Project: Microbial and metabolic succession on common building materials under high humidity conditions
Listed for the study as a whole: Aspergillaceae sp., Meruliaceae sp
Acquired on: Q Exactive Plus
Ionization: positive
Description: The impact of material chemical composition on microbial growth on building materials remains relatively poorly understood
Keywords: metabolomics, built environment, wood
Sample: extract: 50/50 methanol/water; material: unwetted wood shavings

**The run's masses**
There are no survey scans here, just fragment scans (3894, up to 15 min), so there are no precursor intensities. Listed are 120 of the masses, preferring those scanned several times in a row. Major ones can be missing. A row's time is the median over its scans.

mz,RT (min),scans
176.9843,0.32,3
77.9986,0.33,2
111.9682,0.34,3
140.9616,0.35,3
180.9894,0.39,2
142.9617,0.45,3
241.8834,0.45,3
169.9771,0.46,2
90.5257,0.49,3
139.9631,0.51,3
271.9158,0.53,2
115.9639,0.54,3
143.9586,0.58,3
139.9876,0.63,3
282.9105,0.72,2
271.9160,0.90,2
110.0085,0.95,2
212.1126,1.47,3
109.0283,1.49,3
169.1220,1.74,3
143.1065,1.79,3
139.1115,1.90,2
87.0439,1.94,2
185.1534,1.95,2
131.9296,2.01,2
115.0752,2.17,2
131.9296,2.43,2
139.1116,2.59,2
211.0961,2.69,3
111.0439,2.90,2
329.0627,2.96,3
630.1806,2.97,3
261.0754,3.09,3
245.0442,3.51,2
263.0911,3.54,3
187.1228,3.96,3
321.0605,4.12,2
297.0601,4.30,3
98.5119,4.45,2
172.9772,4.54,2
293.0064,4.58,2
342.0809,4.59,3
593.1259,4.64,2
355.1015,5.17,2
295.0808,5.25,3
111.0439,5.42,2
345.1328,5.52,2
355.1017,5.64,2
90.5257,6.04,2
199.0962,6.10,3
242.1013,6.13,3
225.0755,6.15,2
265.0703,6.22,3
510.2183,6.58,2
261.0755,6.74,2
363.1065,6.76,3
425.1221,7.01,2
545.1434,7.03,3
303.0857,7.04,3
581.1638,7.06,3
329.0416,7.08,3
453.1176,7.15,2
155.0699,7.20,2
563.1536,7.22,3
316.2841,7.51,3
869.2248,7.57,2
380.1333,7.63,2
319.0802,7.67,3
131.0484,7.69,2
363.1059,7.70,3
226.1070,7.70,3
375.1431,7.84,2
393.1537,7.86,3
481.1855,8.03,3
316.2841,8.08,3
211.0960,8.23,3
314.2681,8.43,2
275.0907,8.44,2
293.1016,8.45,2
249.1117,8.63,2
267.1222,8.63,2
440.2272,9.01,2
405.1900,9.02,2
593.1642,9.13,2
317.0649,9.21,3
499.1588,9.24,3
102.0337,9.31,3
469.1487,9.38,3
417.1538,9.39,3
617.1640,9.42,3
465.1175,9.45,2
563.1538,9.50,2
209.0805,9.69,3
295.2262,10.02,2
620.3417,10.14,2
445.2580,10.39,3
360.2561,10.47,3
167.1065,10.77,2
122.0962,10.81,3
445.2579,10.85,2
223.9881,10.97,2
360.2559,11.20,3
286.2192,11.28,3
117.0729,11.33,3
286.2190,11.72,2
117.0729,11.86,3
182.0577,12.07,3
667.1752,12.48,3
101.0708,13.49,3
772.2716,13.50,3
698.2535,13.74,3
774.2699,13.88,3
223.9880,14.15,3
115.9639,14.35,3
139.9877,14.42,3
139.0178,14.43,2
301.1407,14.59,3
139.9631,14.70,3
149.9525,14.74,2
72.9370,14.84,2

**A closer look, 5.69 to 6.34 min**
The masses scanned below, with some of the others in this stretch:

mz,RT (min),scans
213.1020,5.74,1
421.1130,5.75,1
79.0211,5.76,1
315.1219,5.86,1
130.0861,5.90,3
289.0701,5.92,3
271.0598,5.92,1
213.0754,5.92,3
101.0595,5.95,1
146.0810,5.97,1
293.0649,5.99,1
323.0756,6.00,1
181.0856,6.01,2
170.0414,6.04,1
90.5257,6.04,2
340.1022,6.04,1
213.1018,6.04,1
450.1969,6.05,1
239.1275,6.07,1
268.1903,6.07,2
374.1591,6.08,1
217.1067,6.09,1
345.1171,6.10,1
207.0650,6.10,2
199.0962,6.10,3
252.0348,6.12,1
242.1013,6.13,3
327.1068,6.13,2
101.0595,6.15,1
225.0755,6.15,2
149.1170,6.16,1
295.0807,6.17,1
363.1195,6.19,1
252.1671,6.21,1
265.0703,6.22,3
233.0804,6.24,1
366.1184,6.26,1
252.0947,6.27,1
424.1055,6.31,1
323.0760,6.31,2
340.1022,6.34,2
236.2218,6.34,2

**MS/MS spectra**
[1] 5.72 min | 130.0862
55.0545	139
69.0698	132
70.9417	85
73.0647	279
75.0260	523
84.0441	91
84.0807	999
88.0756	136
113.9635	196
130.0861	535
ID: Ion C6H12NO2+, likely [M+H]+ of C6H11NO2; structure open. Estimated probability 0.98.
Peak formulas, by exact mass:
55.0545: C4H7+ (loss of C2H5NO2)
69.0698: C5H9+ (loss of CH3NO2)
73.0647: C4H9O+ (loss of C2H3NO)
84.0441: C4H6NO+ (loss of C2H6O)
84.0807: C5H10N+ (loss of CH2O2)
88.0756: C4H10NO+ (loss of C2H2O)
130.0861: C6H12NO2+ (precursor)

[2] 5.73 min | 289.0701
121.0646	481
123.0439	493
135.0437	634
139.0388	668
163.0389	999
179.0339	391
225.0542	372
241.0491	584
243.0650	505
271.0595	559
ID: Ion C15H13O6+, likely [M+H]+ of C15H12O6; structure open. Estimated probability 0.94.
Peak formulas, by exact mass:
121.0646: C8H9O+
123.0439: C7H7O2+
135.0437: C8H7O2+
139.0388: C7H7O3+
163.0389: C9H7O3+
179.0339: C9H7O4+
225.0542: C14H9O3+ (loss of CH2O2 + H2O)
241.0491: C14H9O4+ (loss of CH4O2)
243.0650: C14H11O4+ (loss of CH2O2)
271.0595: C15H11O5+ (loss of H2O)

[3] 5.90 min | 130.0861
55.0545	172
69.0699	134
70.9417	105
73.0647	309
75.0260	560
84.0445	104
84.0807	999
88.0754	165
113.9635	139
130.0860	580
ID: Ion C6H12NO2+, likely [M+H]+ of C6H11NO2; structure open. Estimated probability 0.98.
Peak formulas, by exact mass:
55.0545: C4H7+ (loss of C2H5NO2)
69.0699: C5H9+ (loss of CH3NO2)
73.0647: C4H9O+ (loss of C2H3NO)
84.0445: C4H6NO+ (loss of C2H6O)
84.0807: C5H10N+ (loss of CH2O2)
88.0754: C4H10NO+ (loss of C2H2O)
130.0860: C6H12NO2+ (precursor)

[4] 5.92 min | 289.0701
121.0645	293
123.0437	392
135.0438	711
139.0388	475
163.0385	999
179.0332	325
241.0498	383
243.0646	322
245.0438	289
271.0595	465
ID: Ion C15H13O6+, likely [M+H]+ of C15H12O6; structure open. Estimated probability 0.92.
Peak formulas, by exact mass:
121.0645: C8H9O+
123.0437: C7H7O2+
135.0438: C8H7O2+
139.0388: C7H7O3+
163.0385: C9H7O3+
179.0332: C9H7O4+
241.0498: C14H9O4+ (loss of CH4O2)
243.0646: C14H11O4+ (loss of CH2O2)
245.0438: C13H9O5+ (loss of C2H4O)
271.0595: C15H11O5+ (loss of H2O)

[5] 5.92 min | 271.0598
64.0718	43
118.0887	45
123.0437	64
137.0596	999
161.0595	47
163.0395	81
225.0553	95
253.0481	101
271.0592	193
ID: Ion formula C15H11O5+; adduct and structure open.

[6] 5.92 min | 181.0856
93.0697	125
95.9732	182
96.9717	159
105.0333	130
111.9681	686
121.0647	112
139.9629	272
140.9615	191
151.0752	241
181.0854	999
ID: Ion C10H13O3+, likely [M+H]+ of C10H12O3; structure open. Some main peaks are unassigned, so the spectrum may be mixed.

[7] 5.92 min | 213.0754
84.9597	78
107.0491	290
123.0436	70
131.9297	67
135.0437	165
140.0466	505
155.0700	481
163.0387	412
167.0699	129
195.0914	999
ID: Ion C10H13O5+, likely [M+H]+ of C10H12O5; structure open. Estimated probability 0.96.
Peak formulas, by exact mass:
107.0491: C7H7O+
123.0436: C7H7O2+ (loss of C3H6O3)
135.0437: C8H7O2+ (loss of C2H6O3)
140.0466: C7H8O3+•
155.0700: C8H11O3+ (loss of C2H2O2)
163.0387: C9H7O3+
167.0699: C9H11O3+ (loss of CH2O2)
Chance of each structure for C10H12O5 [M+H]+:
Danielone, COc1cc(C(=O)CO)cc(OC)c1O 0.34
not listed 0.66

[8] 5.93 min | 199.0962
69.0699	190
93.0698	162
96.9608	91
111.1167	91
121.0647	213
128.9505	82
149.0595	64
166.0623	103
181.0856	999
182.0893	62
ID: Ion C10H15O4+, likely [M+H]+ of C10H14O4; structure open. Estimated probability 0.99.
Peak formulas, by exact mass:
69.0699: C5H9+
93.0698: C7H9+
111.1167: C8H15+ (loss of C2O4)
121.0647: C8H9O+ (loss of C2H6O3)
149.0595: C9H9O2+
166.0623: C9H10O3+•
181.0856: C10H13O3+ (loss of H2O)

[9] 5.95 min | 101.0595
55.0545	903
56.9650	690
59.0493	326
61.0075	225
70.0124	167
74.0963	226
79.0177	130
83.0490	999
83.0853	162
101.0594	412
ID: Ion formula C5H9O2+; adduct and structure open. Possibly formed in the source. Estimated probability 1.00.
Peak formulas, by exact mass:
55.0545: C4H7+ (loss of CH2O2)
59.0493: C3H7O+ (loss of C2H2O)
83.0490: C5H7O+ (loss of H2O)
101.0594: C5H9O2+ (precursor)

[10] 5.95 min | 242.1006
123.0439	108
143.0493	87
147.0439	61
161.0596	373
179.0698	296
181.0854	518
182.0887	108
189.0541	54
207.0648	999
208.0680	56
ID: Ion C11H16NO5+, likely [M+NH4]+ of C11H12O5; structure open. Estimated probability 0.94.
Peak formulas, by exact mass:
123.0439: C7H7O2+
143.0493: C10H7O+
147.0439: C9H7O2+
161.0596: C10H9O2+
179.0698: C10H11O3+ (loss of CH5NO2)
181.0854: C10H13O3+ (loss of CH3NO2)
189.0541: C11H9O3+ (loss of 2 H2O + NH3)
207.0648: C11H11O4+ (loss of H2O + NH3)
Chance of each structure for C11H12O5 [M+NH4]+:
5-(3,4-dihydroxyphenyl)-4-oxopentanoic acid, O=C(O)CCC(=O)Cc1ccc(O)c(O)c1 0.06
O=C1CCC(Cc2cc(O)c(O)c(O)c2)O1 0.04
not listed 0.90

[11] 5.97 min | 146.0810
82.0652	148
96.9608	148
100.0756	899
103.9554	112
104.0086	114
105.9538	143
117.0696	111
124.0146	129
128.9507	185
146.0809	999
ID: Ion C6H12NO3+, likely [M+H]+ of C6H11NO3; structure open. Estimated probability 0.93. Class: Carboxylic acids and derivatives.
Peak formulas, by exact mass:
82.0652: C5H8N+ (loss of CH2O2 + H2O)
100.0756: C5H10NO+ (loss of CH2O2)
146.0809: C6H12NO3+ (precursor)

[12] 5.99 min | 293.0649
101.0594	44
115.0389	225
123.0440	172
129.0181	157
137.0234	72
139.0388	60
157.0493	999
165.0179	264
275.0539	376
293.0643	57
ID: Best ion formula, uncertain: C14H13O7+. Estimated probability 0.80.
Peak formulas, by exact mass:
115.0389: C5H7O3+
123.0440: C7H7O2+
129.0181: C5H5O4+
137.0234: C7H5O3+
139.0388: C7H7O3+
157.0493: C7H9O4+
165.0179: C8H5O4+
275.0539: C14H11O6+ (loss of H2O)
293.0643: C14H13O7+ (precursor)

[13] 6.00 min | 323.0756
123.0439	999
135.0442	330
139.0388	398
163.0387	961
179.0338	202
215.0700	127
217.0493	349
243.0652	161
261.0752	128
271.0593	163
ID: Ion C15H15O8+, likely [M+H]+ of C15H14O8; structure open. Estimated probability 0.94.
Peak formulas, by exact mass:
123.0439: C7H7O2+
135.0442: C8H7O2+
139.0388: C7H7O3+
163.0387: C9H7O3+
179.0338: C9H7O4+
215.0700: C13H11O3+
217.0493: C12H9O4+
243.0652: C14H11O4+ (loss of CH4O4)
261.0752: C14H13O5+ (loss of CH2O3)
Chance of each structure for C15H14O8 [M+H]+:
O=C1C2C(=CC(O)=CC2O)OC(c2ccc(O)c(O)c2)C1(O)O 0.07
Leucodelphinidin, Oc1cc(O)c2c(c1)OC(c1cc(O)c(O)c(O)c1)C(O)C2O 0.03
not listed 0.90

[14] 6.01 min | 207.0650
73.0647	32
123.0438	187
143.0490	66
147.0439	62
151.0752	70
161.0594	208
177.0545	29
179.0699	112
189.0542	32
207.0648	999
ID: Elutes with scan 10, and the two masses fit one molecule, C11H12O5, as [M+NH4]+ there and [M+H-H2O]+ here. The ion is then C11H11O4+.
Peak formulas, by exact mass:
123.0438: C7H7O2+ (loss of C4H4O2)
143.0490: C10H7O+ (loss of CH2O2 + H2O)
147.0439: C9H7O2+ (loss of C2H4O2)
151.0752: C9H11O2+ (loss of C2O2)
161.0594: C10H9O2+ (loss of CH2O2)
177.0545: C10H9O3+ (loss of CH2O)
179.0699: C10H11O3+ (loss of CO)
189.0542: C11H9O3+ (loss of H2O)
207.0648: C11H11O4+ (precursor)

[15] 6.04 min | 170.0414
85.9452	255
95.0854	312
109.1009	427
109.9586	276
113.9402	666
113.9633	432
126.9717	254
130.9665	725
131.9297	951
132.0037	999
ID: No confident formula. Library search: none.

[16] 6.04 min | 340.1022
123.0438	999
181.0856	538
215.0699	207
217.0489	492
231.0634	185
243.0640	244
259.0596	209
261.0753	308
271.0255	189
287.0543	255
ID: Elutes with scan 13, and together they fit one molecule, C15H14O8, as [M+H]+ there and [M+NH4]+ here. So this ion is probably C15H18NO8+.
Peak formulas, by exact mass:
123.0438: C7H7O2+
181.0856: C10H13O3+
215.0699: C13H11O3+
217.0489: C12H9O4+
243.0640: C14H11O4+
259.0596: C14H11O5+
261.0753: C14H13O5+ (loss of CH5NO3)
287.0543: C15H11O6+ (loss of 2 H2O + NH3)

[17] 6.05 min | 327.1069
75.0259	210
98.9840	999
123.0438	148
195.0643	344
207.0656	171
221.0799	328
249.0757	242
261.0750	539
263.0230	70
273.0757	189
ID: Best ion formula, uncertain: C15H19O8+. Estimated probability 0.82.
Peak formulas, by exact mass:
123.0438: C7H7O2+
195.0643: C10H11O4+
207.0656: C11H11O4+
221.0799: C12H13O4+
249.0757: C13H13O5+ (loss of C2H6O3)
261.0750: C14H13O5+
273.0757: C15H13O5+ (loss of 3 H2O)

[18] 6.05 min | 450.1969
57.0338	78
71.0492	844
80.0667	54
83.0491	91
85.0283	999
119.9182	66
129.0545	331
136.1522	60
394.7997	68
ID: Ion C19H32NO11+, likely [M+NH4]+ of C19H28O11; structure open. Estimated probability 0.99.
Peak formulas, by exact mass:
57.0338: C3H5O+
71.0492: C4H7O+
83.0491: C5H7O+
85.0283: C4H5O2+
129.0545: C6H9O3+
Chance of each structure for C19H28O11 [M+NH4]+:
COc1ccc(OC2OC(CO)C(O)C(O)C2OC2OC(C)C(O)C(O)C2O)cc1 0.07
COc1ccc(OC2OC(COC3OC(C)C(O)C(O)C3O)C(O)C(O)C2O)cc1 (in silico) 0.04
not listed 0.89

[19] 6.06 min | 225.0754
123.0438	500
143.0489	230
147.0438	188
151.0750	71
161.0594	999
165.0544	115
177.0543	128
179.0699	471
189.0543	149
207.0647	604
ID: Comes out with scan 10, and together they fit one molecule, C11H12O5, as [M+NH4]+ there and [M+H]+ here. The ion is then C11H13O5+.
Peak formulas, by exact mass:
123.0438: C7H7O2+
143.0489: C10H7O+
147.0438: C9H7O2+ (loss of C2H6O3)
151.0750: C9H11O2+ (loss of C2H2O3)
161.0594: C10H9O2+ (loss of CH2O2 + H2O)
165.0544: C9H9O3+ (loss of C2H4O2)
177.0543: C10H9O3+ (loss of CH4O2)
179.0699: C10H11O3+ (loss of CH2O2)
189.0543: C11H9O3+ (loss of 2 H2O)
207.0647: C11H11O4+ (loss of H2O)

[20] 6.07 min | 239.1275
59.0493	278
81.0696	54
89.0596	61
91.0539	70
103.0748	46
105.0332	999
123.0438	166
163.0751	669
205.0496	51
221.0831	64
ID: Ion C13H19O4+, likely [M+H]+ of C13H18O4; structure open. Estimated probability 0.97.
Peak formulas, by exact mass:
59.0493: C3H7O+
81.0696: C6H9+
89.0596: C4H9O2+
91.0539: C7H7+
103.0748: C5H11O2+
105.0332: C7H5O+
123.0438: C7H7O2+
163.0751: C10H11O2+ (loss of C3H8O2)
Chance of each structure for C13H18O4 [M+H]+:
2-[2-(2-methoxyethoxy)ethoxy]-1-phenylethanone, COCCOCCOCC(=O)c1ccccc1 0.14
1-(2-hydroxypropoxy)propan-2-yl benzoate, CC(O)COCC(C)OC(=O)c1ccccc1 0.09
not listed 0.77

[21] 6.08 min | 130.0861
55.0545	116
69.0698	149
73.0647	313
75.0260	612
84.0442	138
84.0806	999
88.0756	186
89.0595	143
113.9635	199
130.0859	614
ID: Ion C6H12NO2+, likely [M+H]+ of C6H11NO2; structure open. Estimated probability 0.98.
Peak formulas, by exact mass:
55.0545: C4H7+ (loss of C2H5NO2)
69.0698: C5H9+ (loss of CH3NO2)
73.0647: C4H9O+ (loss of C2H3NO)
84.0442: C4H6NO+ (loss of C2H6O)
84.0806: C5H10N+ (loss of CH2O2)
88.0756: C4H10NO+ (loss of C2H2O)
89.0595: C4H9O2+ (loss of C2H3N)
130.0859: C6H12NO2+ (precursor)

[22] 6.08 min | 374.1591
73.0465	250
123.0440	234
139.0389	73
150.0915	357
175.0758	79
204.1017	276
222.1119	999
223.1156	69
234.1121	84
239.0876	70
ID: Best ion formula, uncertain: C20H24NO6+. Estimated probability 0.82.
Peak formulas, by exact mass:
123.0440: C7H7O2+
139.0389: C7H7O3+
150.0915: C9H12NO+
175.0758: C11H11O2+
204.1017: C12H14NO2+
222.1119: C12H16NO3+
234.1121: C13H16NO3+

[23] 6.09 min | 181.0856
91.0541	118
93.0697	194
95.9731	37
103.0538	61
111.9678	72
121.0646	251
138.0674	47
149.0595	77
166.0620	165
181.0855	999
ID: Ion formula C10H13O3+; adduct and structure open. Estimated probability 0.98.
Peak formulas, by exact mass:
91.0541: C7H7+ (loss of C3H6O3)
93.0697: C7H9+ (loss of C3H4O3)
103.0538: C8H7+ (loss of C2H6O3)
121.0646: C8H9O+ (loss of C2H4O2)
138.0674: C8H10O2+•
149.0595: C9H9O2+ (loss of CH4O)
166.0620: C9H10O3+•
181.0855: C10H13O3+ (precursor)

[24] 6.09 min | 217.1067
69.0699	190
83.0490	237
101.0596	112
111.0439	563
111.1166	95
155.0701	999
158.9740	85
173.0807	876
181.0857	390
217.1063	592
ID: Ion formula C10H17O5+; adduct and structure open. Estimated probability 0.99.
Peak formulas, by exact mass:
69.0699: C5H9+
83.0490: C5H7O+
101.0596: C5H9O2+
111.0439: C6H7O2+
111.1166: C8H15+
155.0701: C8H11O3+ (loss of C2H6O2)
173.0807: C8H13O4+ (loss of C2H4O)
181.0857: C10H13O3+ (loss of 2 H2O)
217.1063: C10H17O5+ (precursor)

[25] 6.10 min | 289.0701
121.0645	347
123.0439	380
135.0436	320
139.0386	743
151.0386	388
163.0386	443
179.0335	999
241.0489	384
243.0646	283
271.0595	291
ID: Ion C15H13O6+, likely [M+H]+ of C15H12O6; structure open. Estimated probability 0.94.
Peak formulas, by exact mass:
121.0645: C8H9O+
123.0439: C7H7O2+
135.0436: C8H7O2+
139.0386: C7H7O3+
151.0386: C8H7O3+
163.0386: C9H7O3+
179.0335: C9H7O4+
241.0489: C14H9O4+ (loss of CH4O2)
243.0646: C14H11O4+ (loss of CH2O2)
271.0595: C15H11O5+ (loss of H2O)

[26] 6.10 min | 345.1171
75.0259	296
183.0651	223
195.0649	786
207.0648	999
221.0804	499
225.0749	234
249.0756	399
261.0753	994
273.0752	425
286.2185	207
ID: Ion C15H21O9+, likely [M+H]+ of C15H20O9; structure open. Estimated probability 0.99.
Peak formulas, by exact mass:
183.0651: C9H11O4+
195.0649: C10H11O4+
207.0648: C11H11O4+
221.0804: C12H13O4+
225.0749: C11H13O5+
249.0756: C13H13O5+
261.0753: C14H13O5+
273.0752: C15H13O5+
Chance of each structure for C15H20O9 [M+H]+:
COc1cc(O)c(C(C)=O)c(O)c1C1OC(CO)C(O)C(O)C1O (in silico) 0.13
COc1cc(O)c(C2OC(CO)C(O)C(O)C2O)c(O)c1C(C)=O (in silico) 0.07
not listed 0.80

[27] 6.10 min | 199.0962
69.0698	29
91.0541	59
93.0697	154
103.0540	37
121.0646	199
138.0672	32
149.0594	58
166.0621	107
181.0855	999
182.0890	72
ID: Ion C10H15O4+, likely [M+H]+ of C10H14O4; structure open. Estimated probability 0.99.
Peak formulas, by exact mass:
91.0541: C7H7+
93.0697: C7H9+
121.0646: C8H9O+ (loss of C2H6O3)
149.0594: C9H9O2+
166.0621: C9H10O3+•
181.0855: C10H13O3+ (loss of H2O)

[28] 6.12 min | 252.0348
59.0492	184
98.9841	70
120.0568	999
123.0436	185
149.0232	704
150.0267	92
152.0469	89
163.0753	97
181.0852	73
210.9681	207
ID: No confident formula. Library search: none.

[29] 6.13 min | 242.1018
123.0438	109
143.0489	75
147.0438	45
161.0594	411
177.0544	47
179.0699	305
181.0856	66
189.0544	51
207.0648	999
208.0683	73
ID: Ion C11H16NO5+, likely [M+NH4]+ of C11H12O5; structure open. Estimated probability 0.98.
Peak formulas, by exact mass:
123.0438: C7H7O2+
143.0489: C10H7O+
147.0438: C9H7O2+
161.0594: C10H9O2+
177.0544: C10H9O3+
179.0699: C10H11O3+ (loss of CH5NO2)
181.0856: C10H13O3+ (loss of CH3NO2)
189.0544: C11H9O3+ (loss of 2 H2O + NH3)
207.0648: C11H11O4+ (loss of H2O + NH3)
Chance of each structure for C11H12O5 [M+NH4]+:
5-(3,4-dihydroxyphenyl)-4-oxopentanoic acid, O=C(O)CCC(=O)Cc1ccc(O)c(O)c1 0.06
O=C1CCC(Cc2cc(O)c(O)c(O)c2)O1 0.04
not listed 0.90

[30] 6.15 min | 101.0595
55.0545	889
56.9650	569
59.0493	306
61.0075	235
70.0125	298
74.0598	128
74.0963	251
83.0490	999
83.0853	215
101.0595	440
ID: Ion formula C5H9O2+; adduct and structure open. Possibly formed in the source. Estimated probability 1.00.
Peak formulas, by exact mass:
55.0545: C4H7+ (loss of CH2O2)
59.0493: C3H7O+ (loss of C2H2O)
83.0490: C5H7O+ (loss of H2O)
101.0595: C5H9O2+ (precursor)

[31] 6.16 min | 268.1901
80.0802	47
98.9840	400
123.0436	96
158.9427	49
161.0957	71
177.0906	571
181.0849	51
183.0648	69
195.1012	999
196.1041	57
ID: Ion formula C15H26NO3+; adduct and structure open. Estimated probability 0.99.
Peak formulas, by exact mass:
123.0436: C7H7O2+
181.0849: C10H13O3+ (loss of C5H13N)
195.1012: C11H15O3+ (loss of C4H11N)

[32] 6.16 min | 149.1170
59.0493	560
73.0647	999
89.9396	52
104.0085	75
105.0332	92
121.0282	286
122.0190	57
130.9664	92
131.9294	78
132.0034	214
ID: Ion C7H17O3+, likely [M+H]+ of C7H16O3; structure open. Estimated probability 0.98. Class: Organooxygen compounds.
Peak formulas, by exact mass:
59.0493: C3H7O+ (loss of C4H10O2)
73.0647: C4H9O+ (loss of C3H8O2)

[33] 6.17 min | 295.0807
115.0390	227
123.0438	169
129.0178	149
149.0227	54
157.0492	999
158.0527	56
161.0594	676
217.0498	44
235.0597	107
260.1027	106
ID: Ion formula C14H15O7+; adduct and structure open. Estimated probability 0.99.
Peak formulas, by exact mass:
115.0390: C5H7O3+
123.0438: C7H7O2+
129.0178: C5H5O4+
149.0227: C8H5O3+
157.0492: C7H9O4+
161.0594: C10H9O2+
217.0498: C12H9O4+ (loss of C2H6O3)
235.0597: C12H11O5+ (loss of C2H4O2)

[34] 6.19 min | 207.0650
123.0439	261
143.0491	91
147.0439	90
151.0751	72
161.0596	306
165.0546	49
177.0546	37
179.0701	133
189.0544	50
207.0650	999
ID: This mass peaks at the same time as that of scan 10, and the two masses fit one molecule, C11H12O5, as [M+NH4]+ there and [M+H-H2O]+ here. That would make the ion C11H11O4+.
Peak formulas, by exact mass:
123.0439: C7H7O2+ (loss of C4H4O2)
143.0491: C10H7O+ (loss of CH2O2 + H2O)
147.0439: C9H7O2+ (loss of C2H4O2)
151.0751: C9H11O2+ (loss of C2O2)
161.0596: C10H9O2+ (loss of CH2O2)
165.0546: C9H9O3+ (loss of C2H2O)
177.0546: C10H9O3+ (loss of CH2O)
179.0701: C10H11O3+ (loss of CO)
189.0544: C11H9O3+ (loss of H2O)
207.0650: C11H11O4+ (precursor)

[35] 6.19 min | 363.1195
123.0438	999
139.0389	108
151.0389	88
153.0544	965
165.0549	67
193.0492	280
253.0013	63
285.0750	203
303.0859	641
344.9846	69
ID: Fragments with one fitting formula: 153.0544 C8H9O3+, 139.0389 C7H7O3+, 123.0438 C7H7O2+. Formula candidates: C17H19N2O7+ 0.13. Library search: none.

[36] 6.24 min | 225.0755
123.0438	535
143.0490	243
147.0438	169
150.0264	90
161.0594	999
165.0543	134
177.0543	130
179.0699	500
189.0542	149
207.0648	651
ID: This mass peaks at the same time as that of scan 10, and the two masses fit one molecule, C11H12O5, as [M+NH4]+ there and [M+H]+ here. That would make the ion C11H13O5+.
Peak formulas, by exact mass:
123.0438: C7H7O2+
143.0490: C10H7O+
147.0438: C9H7O2+ (loss of C2H6O3)
161.0594: C10H9O2+ (loss of CH2O2 + H2O)
165.0543: C9H9O3+ (loss of C2H4O2)
177.0543: C10H9O3+ (loss of CH4O2)
179.0699: C10H11O3+ (loss of CH2O2)
189.0542: C11H9O3+ (loss of 2 H2O)
207.0648: C11H11O4+ (loss of H2O)
Chance of each structure for C11H12O5 [M+H]+:
5-(3,4-dihydroxyphenyl)-4-oxopentanoic acid, O=C(O)CCC(=O)Cc1ccc(O)c(O)c1 0.19
not listed 0.81

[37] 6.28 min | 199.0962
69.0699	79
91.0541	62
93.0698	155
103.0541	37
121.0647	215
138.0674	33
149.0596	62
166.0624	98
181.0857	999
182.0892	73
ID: Ion C10H15O4+, likely [M+H]+ of C10H14O4; structure open. Estimated probability 0.97.
Peak formulas, by exact mass:
69.0699: C5H9+
91.0541: C7H7+
93.0698: C7H9+
121.0647: C8H9O+ (loss of C2H6O3)
149.0596: C9H9O2+
181.0857: C10H13O3+ (loss of H2O)

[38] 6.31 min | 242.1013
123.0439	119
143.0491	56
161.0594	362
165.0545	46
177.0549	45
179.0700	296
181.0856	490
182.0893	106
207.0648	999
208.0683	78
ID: Ion C11H16NO5+, likely [M+NH4]+ of C11H12O5; structure open. Estimated probability 0.95.
Peak formulas, by exact mass:
123.0439: C7H7O2+
143.0491: C10H7O+
161.0594: C10H9O2+
165.0545: C9H9O3+ (loss of C2H7NO2)
177.0549: C10H9O3+
179.0700: C10H11O3+ (loss of CH5NO2)
181.0856: C10H13O3+ (loss of CH3NO2)
207.0648: C11H11O4+ (loss of H2O + NH3)
Chance of each structure for C11H12O5 [M+NH4]+:
5-(3,4-dihydroxyphenyl)-4-oxopentanoic acid, O=C(O)CCC(=O)Cc1ccc(O)c(O)c1 0.06
O=C1CCC(Cc2cc(O)c(O)c(O)c2)O1 0.04
not listed 0.90

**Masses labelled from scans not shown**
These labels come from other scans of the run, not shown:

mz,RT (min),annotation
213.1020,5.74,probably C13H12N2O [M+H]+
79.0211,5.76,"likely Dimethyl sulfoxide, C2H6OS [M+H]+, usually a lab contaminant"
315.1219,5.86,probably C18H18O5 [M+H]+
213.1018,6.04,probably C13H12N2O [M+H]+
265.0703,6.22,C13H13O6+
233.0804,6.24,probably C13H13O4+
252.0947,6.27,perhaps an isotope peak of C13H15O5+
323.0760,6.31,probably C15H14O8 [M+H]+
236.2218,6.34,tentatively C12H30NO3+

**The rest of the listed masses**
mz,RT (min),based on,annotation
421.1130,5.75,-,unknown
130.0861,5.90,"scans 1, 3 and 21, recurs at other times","probably C6H11NO2 [M+H]+ (perhaps background, or a peak's tail)"
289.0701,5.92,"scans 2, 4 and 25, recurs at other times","probably C15H12O6 [M+H]+ (perhaps background, or a peak's tail)"
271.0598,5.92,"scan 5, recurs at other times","probably C15H11O5+ (perhaps background, or a peak's tail)"
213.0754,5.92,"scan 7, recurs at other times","probably C10H12O5 [M+H]+ (perhaps background, or a peak's tail)"
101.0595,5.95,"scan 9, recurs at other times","C5H9O2+ (perhaps background, or a peak's tail)"
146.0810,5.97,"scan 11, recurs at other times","probably C6H11NO3 [M+H]+ (perhaps background, or a peak's tail)"
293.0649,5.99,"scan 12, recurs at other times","tentatively C14H13O7+ (perhaps background, or a peak's tail)"
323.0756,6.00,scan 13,probably C15H14O8 [M+H]+
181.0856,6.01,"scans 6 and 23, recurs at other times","probably C10H12O3 [M+H]+ (the spectrum may be mixed) (perhaps background, or a peak's tail)"
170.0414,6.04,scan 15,unknown
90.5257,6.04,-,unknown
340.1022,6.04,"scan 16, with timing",probably [M+NH4]+ of the molecule that gives 323.0756 (C15H14O8)
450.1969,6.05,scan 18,probably C19H28O11 [M+NH4]+
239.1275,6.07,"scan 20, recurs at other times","probably C13H18O4 [M+H]+ (perhaps background, or a peak's tail)"
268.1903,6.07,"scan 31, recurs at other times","C15H26NO3+ (perhaps background, or a peak's tail)"
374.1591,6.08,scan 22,tentatively C20H24NO6+
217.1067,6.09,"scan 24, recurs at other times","C10H17O5+ (perhaps background, or a peak's tail)"
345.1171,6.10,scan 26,probably C15H20O9 [M+H]+
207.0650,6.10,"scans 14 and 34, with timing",probably [M+H-H2O]+ of the molecule that gives 225.0755 (C11H12O5)
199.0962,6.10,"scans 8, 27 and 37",probably C10H14O4 [M+H]+
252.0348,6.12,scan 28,unknown
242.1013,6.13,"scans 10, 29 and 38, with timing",probably [M+NH4]+ of the molecule that gives 225.0755 (C11H12O5)
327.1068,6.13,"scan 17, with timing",probably [M+H-H2O]+ of the molecule that gives 345.1171 (C15H20O9)
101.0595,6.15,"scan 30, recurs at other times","C5H9O2+ (perhaps background, or a peak's tail)"
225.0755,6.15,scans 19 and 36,probably C11H12O5 [M+H]+
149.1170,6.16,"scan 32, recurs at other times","probably C7H16O3 [M+H]+ (perhaps background, or a peak's tail)"
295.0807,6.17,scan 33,C14H15O7+
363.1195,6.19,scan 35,unknown
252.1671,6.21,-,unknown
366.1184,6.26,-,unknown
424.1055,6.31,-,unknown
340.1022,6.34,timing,probably [M+NH4]+ of the molecule that gives 323.0760 (C15H14O8)

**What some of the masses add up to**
- At 6.00 min, 2 masses probably come from one molecule, C15H14O8: 323.0756 [M+H]+ and 340.1022 [M+NH4]+.
- At 6.10 min, 2 masses probably come from one molecule, C15H20O9: 345.1171 [M+H]+ and 327.1068 [M+H-H2O]+.
- At 6.15 min, 3 masses probably come from one molecule, C11H12O5: 225.0755 [M+H]+, 242.1013 [M+NH4]+ and 207.0650 [M+H-H2O]+.
- At 6.31 min, 2 masses probably come from one molecule, C15H14O8: 323.0760 [M+H]+ and 340.1022 [M+NH4]+.